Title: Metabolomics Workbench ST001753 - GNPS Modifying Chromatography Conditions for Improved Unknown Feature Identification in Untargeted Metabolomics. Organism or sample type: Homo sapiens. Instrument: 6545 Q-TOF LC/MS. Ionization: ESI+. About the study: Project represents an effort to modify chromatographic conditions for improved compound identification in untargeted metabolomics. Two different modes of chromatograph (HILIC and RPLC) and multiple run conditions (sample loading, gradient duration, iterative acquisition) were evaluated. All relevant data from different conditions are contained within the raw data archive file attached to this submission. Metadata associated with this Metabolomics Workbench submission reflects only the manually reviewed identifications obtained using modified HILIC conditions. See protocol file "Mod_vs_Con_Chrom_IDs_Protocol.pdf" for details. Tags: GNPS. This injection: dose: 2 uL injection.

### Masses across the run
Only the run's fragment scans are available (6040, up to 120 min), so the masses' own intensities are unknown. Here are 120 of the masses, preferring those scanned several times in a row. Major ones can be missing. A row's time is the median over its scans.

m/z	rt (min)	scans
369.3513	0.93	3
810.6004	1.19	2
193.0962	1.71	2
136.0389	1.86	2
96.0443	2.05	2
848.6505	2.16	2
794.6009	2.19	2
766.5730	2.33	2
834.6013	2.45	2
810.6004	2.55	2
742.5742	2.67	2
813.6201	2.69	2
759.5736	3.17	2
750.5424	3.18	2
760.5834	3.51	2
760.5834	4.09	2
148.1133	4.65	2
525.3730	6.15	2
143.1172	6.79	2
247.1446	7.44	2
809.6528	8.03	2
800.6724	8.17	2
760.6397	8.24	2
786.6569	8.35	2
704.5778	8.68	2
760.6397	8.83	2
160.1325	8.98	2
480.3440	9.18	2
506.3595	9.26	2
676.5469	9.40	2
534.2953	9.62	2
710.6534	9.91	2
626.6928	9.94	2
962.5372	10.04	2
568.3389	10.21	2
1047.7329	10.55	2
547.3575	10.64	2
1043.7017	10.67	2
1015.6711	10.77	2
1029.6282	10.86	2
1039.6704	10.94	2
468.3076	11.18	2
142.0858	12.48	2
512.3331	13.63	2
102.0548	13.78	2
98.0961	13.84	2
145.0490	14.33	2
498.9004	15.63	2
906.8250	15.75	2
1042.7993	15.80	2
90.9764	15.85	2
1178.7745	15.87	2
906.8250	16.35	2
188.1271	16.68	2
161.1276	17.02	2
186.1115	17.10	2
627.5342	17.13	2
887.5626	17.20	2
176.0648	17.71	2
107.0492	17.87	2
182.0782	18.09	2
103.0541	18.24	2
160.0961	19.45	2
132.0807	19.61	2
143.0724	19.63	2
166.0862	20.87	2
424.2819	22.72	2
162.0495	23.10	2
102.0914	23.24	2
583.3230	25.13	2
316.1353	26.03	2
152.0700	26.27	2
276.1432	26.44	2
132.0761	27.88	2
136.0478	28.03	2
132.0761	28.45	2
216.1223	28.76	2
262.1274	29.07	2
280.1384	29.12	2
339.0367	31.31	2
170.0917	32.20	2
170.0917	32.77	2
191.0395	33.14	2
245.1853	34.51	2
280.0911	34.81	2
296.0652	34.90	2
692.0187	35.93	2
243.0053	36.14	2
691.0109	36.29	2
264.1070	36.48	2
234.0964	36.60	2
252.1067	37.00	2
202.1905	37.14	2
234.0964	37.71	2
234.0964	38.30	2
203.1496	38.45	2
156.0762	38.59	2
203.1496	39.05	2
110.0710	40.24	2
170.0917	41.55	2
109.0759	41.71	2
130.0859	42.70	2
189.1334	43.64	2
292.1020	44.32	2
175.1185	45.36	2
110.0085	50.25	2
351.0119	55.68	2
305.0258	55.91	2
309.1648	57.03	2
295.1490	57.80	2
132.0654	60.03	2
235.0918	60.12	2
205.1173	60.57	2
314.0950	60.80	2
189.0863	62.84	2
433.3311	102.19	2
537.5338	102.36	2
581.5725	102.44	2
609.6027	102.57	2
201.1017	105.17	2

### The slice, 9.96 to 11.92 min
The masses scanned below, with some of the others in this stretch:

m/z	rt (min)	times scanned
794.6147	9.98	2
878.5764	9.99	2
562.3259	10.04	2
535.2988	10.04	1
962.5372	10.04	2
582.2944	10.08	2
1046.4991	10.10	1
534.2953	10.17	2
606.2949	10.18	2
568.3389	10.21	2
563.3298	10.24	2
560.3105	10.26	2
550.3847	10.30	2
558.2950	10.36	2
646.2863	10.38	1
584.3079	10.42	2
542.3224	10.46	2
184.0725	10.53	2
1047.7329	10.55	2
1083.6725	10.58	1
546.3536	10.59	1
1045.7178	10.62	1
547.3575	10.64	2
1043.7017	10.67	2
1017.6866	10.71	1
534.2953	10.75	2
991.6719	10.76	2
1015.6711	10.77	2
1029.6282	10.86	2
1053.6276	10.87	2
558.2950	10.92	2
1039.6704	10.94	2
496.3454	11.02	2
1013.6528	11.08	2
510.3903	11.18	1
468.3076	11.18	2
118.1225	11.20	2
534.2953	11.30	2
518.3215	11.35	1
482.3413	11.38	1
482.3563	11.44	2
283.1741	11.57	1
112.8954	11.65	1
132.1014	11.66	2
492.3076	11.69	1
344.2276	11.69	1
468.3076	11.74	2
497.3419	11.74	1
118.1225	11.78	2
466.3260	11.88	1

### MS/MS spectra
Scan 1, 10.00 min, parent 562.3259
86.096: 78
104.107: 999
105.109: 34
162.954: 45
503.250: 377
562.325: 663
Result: Probably LPC 18:0, C26H54NO7P, as [M+K]+. Estimated probability 0.86.
Assigned peaks: 86.096 C5H12N+; 104.107 C5H14NO+; 503.250 C23H45KO7P+ (loss of C3H9N); 562.325 C26H54KNO7P+ (precursor)

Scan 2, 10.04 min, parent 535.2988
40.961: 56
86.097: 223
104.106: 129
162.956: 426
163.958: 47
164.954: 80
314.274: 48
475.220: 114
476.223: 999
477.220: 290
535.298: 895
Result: Fragments with one fitting formula: 104.106 C5H14NO+, 86.097 C5H12N+. Possible markers: 86.097 (leucine or isoleucine immonium). Formula: undetermined. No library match.

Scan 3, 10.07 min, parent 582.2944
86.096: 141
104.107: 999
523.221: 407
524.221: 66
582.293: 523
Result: Best ion formula, uncertain: C28H50KNO7P+. This scan alone may not settle the call. Estimated probability 0.72.
Assigned peaks: 86.096 C5H12N+; 104.107 C5H14NO+; 523.221 C25H41KO7P+ (loss of C3H9N); 582.293 C28H50KNO7P+ (precursor)

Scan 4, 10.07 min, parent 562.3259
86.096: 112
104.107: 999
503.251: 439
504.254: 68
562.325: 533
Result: Probably LPC 18:0, C26H54NO7P, as [M+K]+. Estimated probability 0.86.
Assigned peaks: 86.096 C5H12N+; 104.107 C5H14NO+; 503.251 C23H45KO7P+ (loss of C3H9N); 562.325 C26H54KNO7P+ (precursor)

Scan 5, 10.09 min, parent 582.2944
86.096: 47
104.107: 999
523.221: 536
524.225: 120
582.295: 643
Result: Best ion formula, uncertain: C28H50KNO7P+. This scan alone may not settle the call. Estimated probability 0.72.
Assigned peaks: 86.096 C5H12N+; 104.107 C5H14NO+; 523.221 C25H41KO7P+ (loss of C3H9N); 582.295 C28H50KNO7P+ (precursor)

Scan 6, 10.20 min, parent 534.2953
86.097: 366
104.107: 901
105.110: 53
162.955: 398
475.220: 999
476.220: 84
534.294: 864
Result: A weak lead: LPC 16:0, C24H50NO7P, [M+K]+. Estimated probability 0.63.
Assigned peaks: 86.097 C5H12N+; 104.107 C5H14NO+; 162.955 C2H5KO4P+; 475.220 C21H41KO7P+ (loss of C3H9N); 476.220 C20H40KNO7P+ (loss of C4H10); 534.294 C24H50KNO7P+ (precursor)

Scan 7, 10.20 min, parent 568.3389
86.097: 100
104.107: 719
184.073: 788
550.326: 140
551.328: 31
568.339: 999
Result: lysophosphatidylcholine; LPC 22:6; C30H50NO7P; [M+H]+.
Assigned peaks: 86.097 C5H12N+; 104.107 C5H14NO+; 184.073 C5H15NO4P+; 550.326 C30H49NO6P+ (loss of H2O); 568.339 C30H51NO7P+ (precursor)

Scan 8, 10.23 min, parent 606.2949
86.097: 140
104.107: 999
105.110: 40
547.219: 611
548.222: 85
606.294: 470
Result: Comes out with scan 7, and the two masses fit one molecule, C30H50NO7P, as [M+H]+ there and [M+K]+ here. Probably LPC 22:6, C30H50NO7P, as [M+K]+. Another ion of the same compound would help confirm this. Estimated probability 0.71.
Assigned peaks: 86.097 C5H12N+; 104.107 C5H14NO+; 547.219 C27H41KO7P+ (loss of C3H9N); 606.294 C30H50KNO7P+ (precursor)

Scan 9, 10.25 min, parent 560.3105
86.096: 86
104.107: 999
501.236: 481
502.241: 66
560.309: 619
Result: Probably LPC 18:1, C26H52NO7P, as [M+K]+. Estimated probability 0.89.
Assigned peaks: 86.096 C5H12N+; 104.107 C5H14NO+; 501.236 C23H43KO7P+ (loss of C3H9N); 560.309 C26H52KNO7P+ (precursor)

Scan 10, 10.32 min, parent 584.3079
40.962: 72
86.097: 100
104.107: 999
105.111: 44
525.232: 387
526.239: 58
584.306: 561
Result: Neutral losses: C3H9N to 525.232. Fragments with one fitting formula: 104.107 C5H14NO+, 86.097 C5H12N+. Possible markers: 104.107 (choline). Formula: undetermined. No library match.

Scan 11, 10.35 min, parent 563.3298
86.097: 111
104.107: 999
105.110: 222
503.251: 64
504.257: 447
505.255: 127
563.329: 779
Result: Neutral losses: C3H9N to 504.257. Fragments with one fitting formula: 104.107 C5H14NO+, 86.097 C5H12N+. Possible markers: 104.107 (choline). Formula: undetermined. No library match.

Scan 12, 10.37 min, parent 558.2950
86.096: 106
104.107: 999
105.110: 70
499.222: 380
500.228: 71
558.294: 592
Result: A weak lead: LPC 18:2, C26H50NO7P, [M+K]+. Estimated probability 0.58.
Assigned peaks: 86.096 C5H12N+; 104.107 C5H14NO+; 499.222 C23H41KO7P+ (loss of C3H9N); 558.294 C26H50KNO7P+ (precursor)

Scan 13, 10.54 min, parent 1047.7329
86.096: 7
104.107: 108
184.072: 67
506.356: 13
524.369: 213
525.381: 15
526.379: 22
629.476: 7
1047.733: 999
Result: The ion is C52H109N2O14P2+.

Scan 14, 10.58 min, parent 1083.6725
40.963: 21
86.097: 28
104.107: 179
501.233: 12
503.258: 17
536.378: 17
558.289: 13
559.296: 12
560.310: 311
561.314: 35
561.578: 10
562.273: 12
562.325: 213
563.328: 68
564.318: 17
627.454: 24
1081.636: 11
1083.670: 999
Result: Fragments with one fitting formula: 104.107 C5H14NO+, 86.097 C5H12N+. Possible markers: 104.107 (choline). Formula: undetermined. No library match.

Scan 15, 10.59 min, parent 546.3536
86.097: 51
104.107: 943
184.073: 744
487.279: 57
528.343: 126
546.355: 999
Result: Best ion formula, uncertain: C26H54NNaO7P+. Estimated probability 0.67.
Assigned peaks: 86.097 C5H12N+; 104.107 C5H14NO+; 487.279 C23H45NaO7P+ (loss of C3H9N); 528.343 C26H52NNaO6P+ (loss of H2O); 546.355 C26H54NNaO7P+ (precursor)

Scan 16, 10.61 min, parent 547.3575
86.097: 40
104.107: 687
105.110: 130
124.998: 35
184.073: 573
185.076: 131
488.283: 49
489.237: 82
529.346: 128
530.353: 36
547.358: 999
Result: A weak lead: LPC 20:3, C28H52NO7P, [M+H]+. The selected precursor is its M+1 isotope peak. Estimated probability 0.62.

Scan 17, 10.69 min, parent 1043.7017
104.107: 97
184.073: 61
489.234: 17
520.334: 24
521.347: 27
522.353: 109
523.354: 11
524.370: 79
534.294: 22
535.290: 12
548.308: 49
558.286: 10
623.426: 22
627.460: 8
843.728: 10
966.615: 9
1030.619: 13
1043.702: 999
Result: The ion is C52H105N2O14P2+. This scan alone may not settle the call.

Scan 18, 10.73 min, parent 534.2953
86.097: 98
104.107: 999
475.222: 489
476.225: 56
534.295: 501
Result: Probably LPC 16:0, C24H50NO7P, as [M+K]+. Estimated probability 0.82.
Assigned peaks: 86.097 C5H12N+; 104.107 C5H14NO+; 475.222 C21H41KO7P+ (loss of C3H9N); 534.295 C24H50KNO7P+ (precursor)

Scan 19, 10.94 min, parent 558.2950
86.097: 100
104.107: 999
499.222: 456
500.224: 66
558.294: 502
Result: A weak lead: LPC 18:2, C26H50NO7P, [M+K]+. Estimated probability 0.58.
Assigned peaks: 86.097 C5H12N+; 104.107 C5H14NO+; 499.222 C23H41KO7P+ (loss of C3H9N); 558.294 C26H50KNO7P+ (precursor)

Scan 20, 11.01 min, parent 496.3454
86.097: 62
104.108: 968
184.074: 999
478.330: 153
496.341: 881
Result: Fragments with one fitting formula: 104.108 C5H14NO+, 86.097 C5H12N+. Possible markers: 104.108 (choline). Tentative formulas, best first: C24H50NO9+ 0.22. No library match.

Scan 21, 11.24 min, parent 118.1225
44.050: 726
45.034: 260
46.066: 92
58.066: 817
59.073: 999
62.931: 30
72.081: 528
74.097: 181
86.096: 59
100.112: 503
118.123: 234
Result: Likely N,N-Diethylethanolamine, CCN(CC)CCO (C6H15NO, [M+H]+). Estimated probability 0.80.
Possible structures for C6H15NO [M+H]+ (probability): N,N-Diethylethanolamine, CCN(CC)CCO (0.80); other (0.20)
Assigned peaks: 44.050 C2H6N+ (loss of C4H10O); 45.034 C2H5O+ (loss of C4H11N); 46.066 C2H8N+ (loss of C4H8O); 58.066 C3H8N+ (loss of C3H8O); 72.081 C4H10N+ (loss of C2H6O); 74.097 C4H12N+ (loss of C2H4O); 86.096 C5H12N+ (loss of CH4O); 100.112 C6H14N+ (loss of H2O); 118.123 C6H16NO+ (precursor)

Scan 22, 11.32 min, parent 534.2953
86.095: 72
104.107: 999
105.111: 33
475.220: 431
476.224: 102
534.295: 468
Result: Probably LPC 16:0, C24H50NO7P, as [M+K]+. Estimated probability 0.82.
Assigned peaks: 86.095 C5H12N+; 104.107 C5H14NO+; 475.220 C21H41KO7P+ (loss of C3H9N); 534.295 C24H50KNO7P+ (precursor)

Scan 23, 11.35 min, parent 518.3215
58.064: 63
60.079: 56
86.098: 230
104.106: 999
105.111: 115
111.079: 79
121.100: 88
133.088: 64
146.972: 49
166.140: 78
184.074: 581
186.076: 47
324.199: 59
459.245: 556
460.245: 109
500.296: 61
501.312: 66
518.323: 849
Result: Probably LPC 16:0, C24H50NO7P, as [M+Na]+. Estimated probability 0.86.
Assigned peaks: 58.064 C3H8N+; 104.106 C5H14NO+; 111.079 C5H12NaO+; 121.100 C9H13+; 186.076 C8H12NO4+; 459.245 C21H41NaO7P+ (loss of C3H9N); 518.323 C24H50NNaO7P+ (precursor)

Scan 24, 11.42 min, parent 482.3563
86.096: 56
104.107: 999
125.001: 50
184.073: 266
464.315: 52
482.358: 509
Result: Likely formula C24H52NO6P ([M+H]+, ion C24H53NO6P+). Estimated probability 0.97. Class: Glycerophospholipids.
Assigned peaks: 86.096 C5H12N+; 104.107 C5H14NO+; 184.073 C5H15NO4P+; 482.358 C24H53NO6P+ (precursor)

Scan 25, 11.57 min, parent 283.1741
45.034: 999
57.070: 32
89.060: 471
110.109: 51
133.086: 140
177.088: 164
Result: Tentatively Hexaethylene glycol, OCCOCCOCCOCCOCCOCCO (C12H26O7, [M+H]+). Estimated probability 0.69.
Possible structures for C12H26O7 [M+H]+ (probability): Hexaethylene glycol, OCCOCCOCCOCCOCCOCCO (0.69); other (0.31)
Assigned peaks: 45.034 C2H5O+; 89.060 C4H9O2+ (loss of C8H18O5); 133.086 C6H13O3+ (loss of C6H14O4)

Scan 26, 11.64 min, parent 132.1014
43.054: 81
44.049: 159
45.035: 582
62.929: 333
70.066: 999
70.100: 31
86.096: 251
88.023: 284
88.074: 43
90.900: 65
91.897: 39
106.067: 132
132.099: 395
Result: The ion is C6H14NO2+. This scan alone may not settle the call.

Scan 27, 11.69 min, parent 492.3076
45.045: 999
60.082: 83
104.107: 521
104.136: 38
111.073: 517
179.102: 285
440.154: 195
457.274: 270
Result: Fragments with one fitting formula: 104.107 C5H14NO+, 60.082 C3H10N+. Possible markers: 104.107 (choline). Formula: undetermined. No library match.

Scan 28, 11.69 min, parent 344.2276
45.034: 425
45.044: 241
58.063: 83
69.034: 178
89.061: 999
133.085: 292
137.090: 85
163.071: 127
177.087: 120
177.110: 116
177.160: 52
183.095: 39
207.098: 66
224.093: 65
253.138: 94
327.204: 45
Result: Fragments with one fitting formula: 89.061 C4H9O2+, 69.034 C4H5O+, 45.034 C2H5O+. Possible markers: 89.061 (polyethylene glycol unit). Formula: undetermined. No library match.

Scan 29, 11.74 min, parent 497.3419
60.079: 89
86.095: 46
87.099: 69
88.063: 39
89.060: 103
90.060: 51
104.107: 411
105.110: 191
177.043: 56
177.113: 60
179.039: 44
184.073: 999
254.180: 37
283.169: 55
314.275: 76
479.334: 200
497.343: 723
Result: The ion is C24H51NO7P+. The selected precursor is its M+1 isotope peak. Estimated probability 0.91.

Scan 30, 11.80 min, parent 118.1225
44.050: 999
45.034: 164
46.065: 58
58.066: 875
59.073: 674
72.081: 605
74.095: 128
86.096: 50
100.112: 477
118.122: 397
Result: Likely N,N-Diethylethanolamine, CCN(CC)CCO (C6H15NO, [M+H]+). Estimated probability 0.80. Class: Organonitrogen compounds.
Possible structures for C6H15NO [M+H]+ (probability): N,N-Diethylethanolamine, CCN(CC)CCO (0.80); other (0.20)
Assigned peaks: 44.050 C2H6N+ (loss of C4H10O); 45.034 C2H5O+ (loss of C4H11N); 46.065 C2H8N+ (loss of C4H8O); 58.066 C3H8N+ (loss of C3H8O); 72.081 C4H10N+ (loss of C2H6O); 86.096 C5H12N+ (loss of CH4O); 100.112 C6H14N+ (loss of H2O); 118.122 C6H16NO+ (precursor)

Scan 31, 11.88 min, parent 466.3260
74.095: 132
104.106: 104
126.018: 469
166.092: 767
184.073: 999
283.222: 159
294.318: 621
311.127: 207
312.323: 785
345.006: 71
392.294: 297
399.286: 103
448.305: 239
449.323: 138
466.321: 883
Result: Fragments with one fitting formula: 126.018 C5H4NO3+, 104.106 C5H14NO+. Formula: undetermined. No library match.

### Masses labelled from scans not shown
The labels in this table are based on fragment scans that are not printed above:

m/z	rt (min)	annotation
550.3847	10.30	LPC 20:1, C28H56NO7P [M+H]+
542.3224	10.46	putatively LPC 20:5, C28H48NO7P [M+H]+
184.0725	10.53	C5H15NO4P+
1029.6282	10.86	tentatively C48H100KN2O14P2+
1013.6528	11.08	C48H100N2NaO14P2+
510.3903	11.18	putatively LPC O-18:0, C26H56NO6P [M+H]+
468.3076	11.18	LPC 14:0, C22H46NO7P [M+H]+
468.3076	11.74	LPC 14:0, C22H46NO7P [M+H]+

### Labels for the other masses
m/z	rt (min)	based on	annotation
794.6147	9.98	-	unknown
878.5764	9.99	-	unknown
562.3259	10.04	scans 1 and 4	likely LPC 18:0, C26H54NO7P [M+K]+
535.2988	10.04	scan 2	unknown
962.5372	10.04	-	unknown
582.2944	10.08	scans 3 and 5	tentatively C28H50KNO7P+
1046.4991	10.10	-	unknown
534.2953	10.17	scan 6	tentatively LPC 16:0, C24H50NO7P [M+K]+
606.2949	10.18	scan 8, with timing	probably [M+K]+ of the molecule that gives 568.3389 (LPC 22:6)
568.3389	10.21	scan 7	LPC 22:6, C30H50NO7P [M+H]+
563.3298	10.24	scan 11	unknown
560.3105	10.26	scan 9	likely LPC 18:1, C26H52NO7P [M+K]+
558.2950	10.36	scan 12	tentatively LPC 18:2, C26H50NO7P [M+K]+
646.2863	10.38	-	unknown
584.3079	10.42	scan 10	unknown
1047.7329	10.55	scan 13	probably C52H109N2O14P2+
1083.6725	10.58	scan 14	unknown
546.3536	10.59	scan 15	tentatively C26H54NNaO7P+
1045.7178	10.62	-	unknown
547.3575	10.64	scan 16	perhaps an isotope peak of C28H53NO7P+
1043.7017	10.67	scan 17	probably C52H105N2O14P2+
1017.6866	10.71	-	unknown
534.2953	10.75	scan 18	likely LPC 16:0, C24H50NO7P [M+K]+
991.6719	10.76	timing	probably [2M+H]+ of the molecule that gives 534.2953 (likely LPC 16:0)
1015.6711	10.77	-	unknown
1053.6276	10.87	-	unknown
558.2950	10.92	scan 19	tentatively LPC 18:2, C26H50NO7P [M+K]+
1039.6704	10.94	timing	probably [2M+H]+ of the molecule that gives 558.2950 (tentatively LPC 18:2)
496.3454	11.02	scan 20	unknown
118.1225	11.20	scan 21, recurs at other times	likely N,N-Diethylethanolamine, C6H15NO [M+H]+, usually a lab contaminant (perhaps background, or a peak's tail)
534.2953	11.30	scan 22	likely LPC 16:0, C24H50NO7P [M+K]+
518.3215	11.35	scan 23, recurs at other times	likely LPC 16:0, C24H50NO7P [M+Na]+ (perhaps background, or a peak's tail)
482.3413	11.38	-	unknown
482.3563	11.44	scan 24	probably C24H52NO6P [M+H]+
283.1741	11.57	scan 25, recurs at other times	tentatively Hexaethylene glycol, C12H26O7 [M+H]+, usually a lab contaminant (perhaps background, or a peak's tail)
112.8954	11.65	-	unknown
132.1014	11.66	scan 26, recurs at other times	probably C6H14NO2+ (perhaps background, or a peak's tail)
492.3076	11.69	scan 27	unknown
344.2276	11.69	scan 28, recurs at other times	unknown (perhaps background, or a peak's tail)
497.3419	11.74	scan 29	perhaps an isotope peak of C24H51NO7P+
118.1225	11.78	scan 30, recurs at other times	likely N,N-Diethylethanolamine, C6H15NO [M+H]+, usually a lab contaminant (perhaps background, or a peak's tail)
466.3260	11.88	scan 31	unknown

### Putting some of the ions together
- At 10.21 min, 2 masses probably come from one molecule, LPC 22:6 (C30H50NO7P): 568.3389 [M+H]+ and 606.2949 [M+K]+.
- At 10.75 min, 2 masses probably come from one molecule, likely LPC 16:0 (C24H50NO7P): 534.2953 [M+K]+ and 991.6719 [2M+H]+.
- At 10.92 min, 2 masses probably come from one molecule, tentatively LPC 18:2 (C26H50NO7P): 558.2950 [M+K]+ and 1039.6704 [2M+H]+.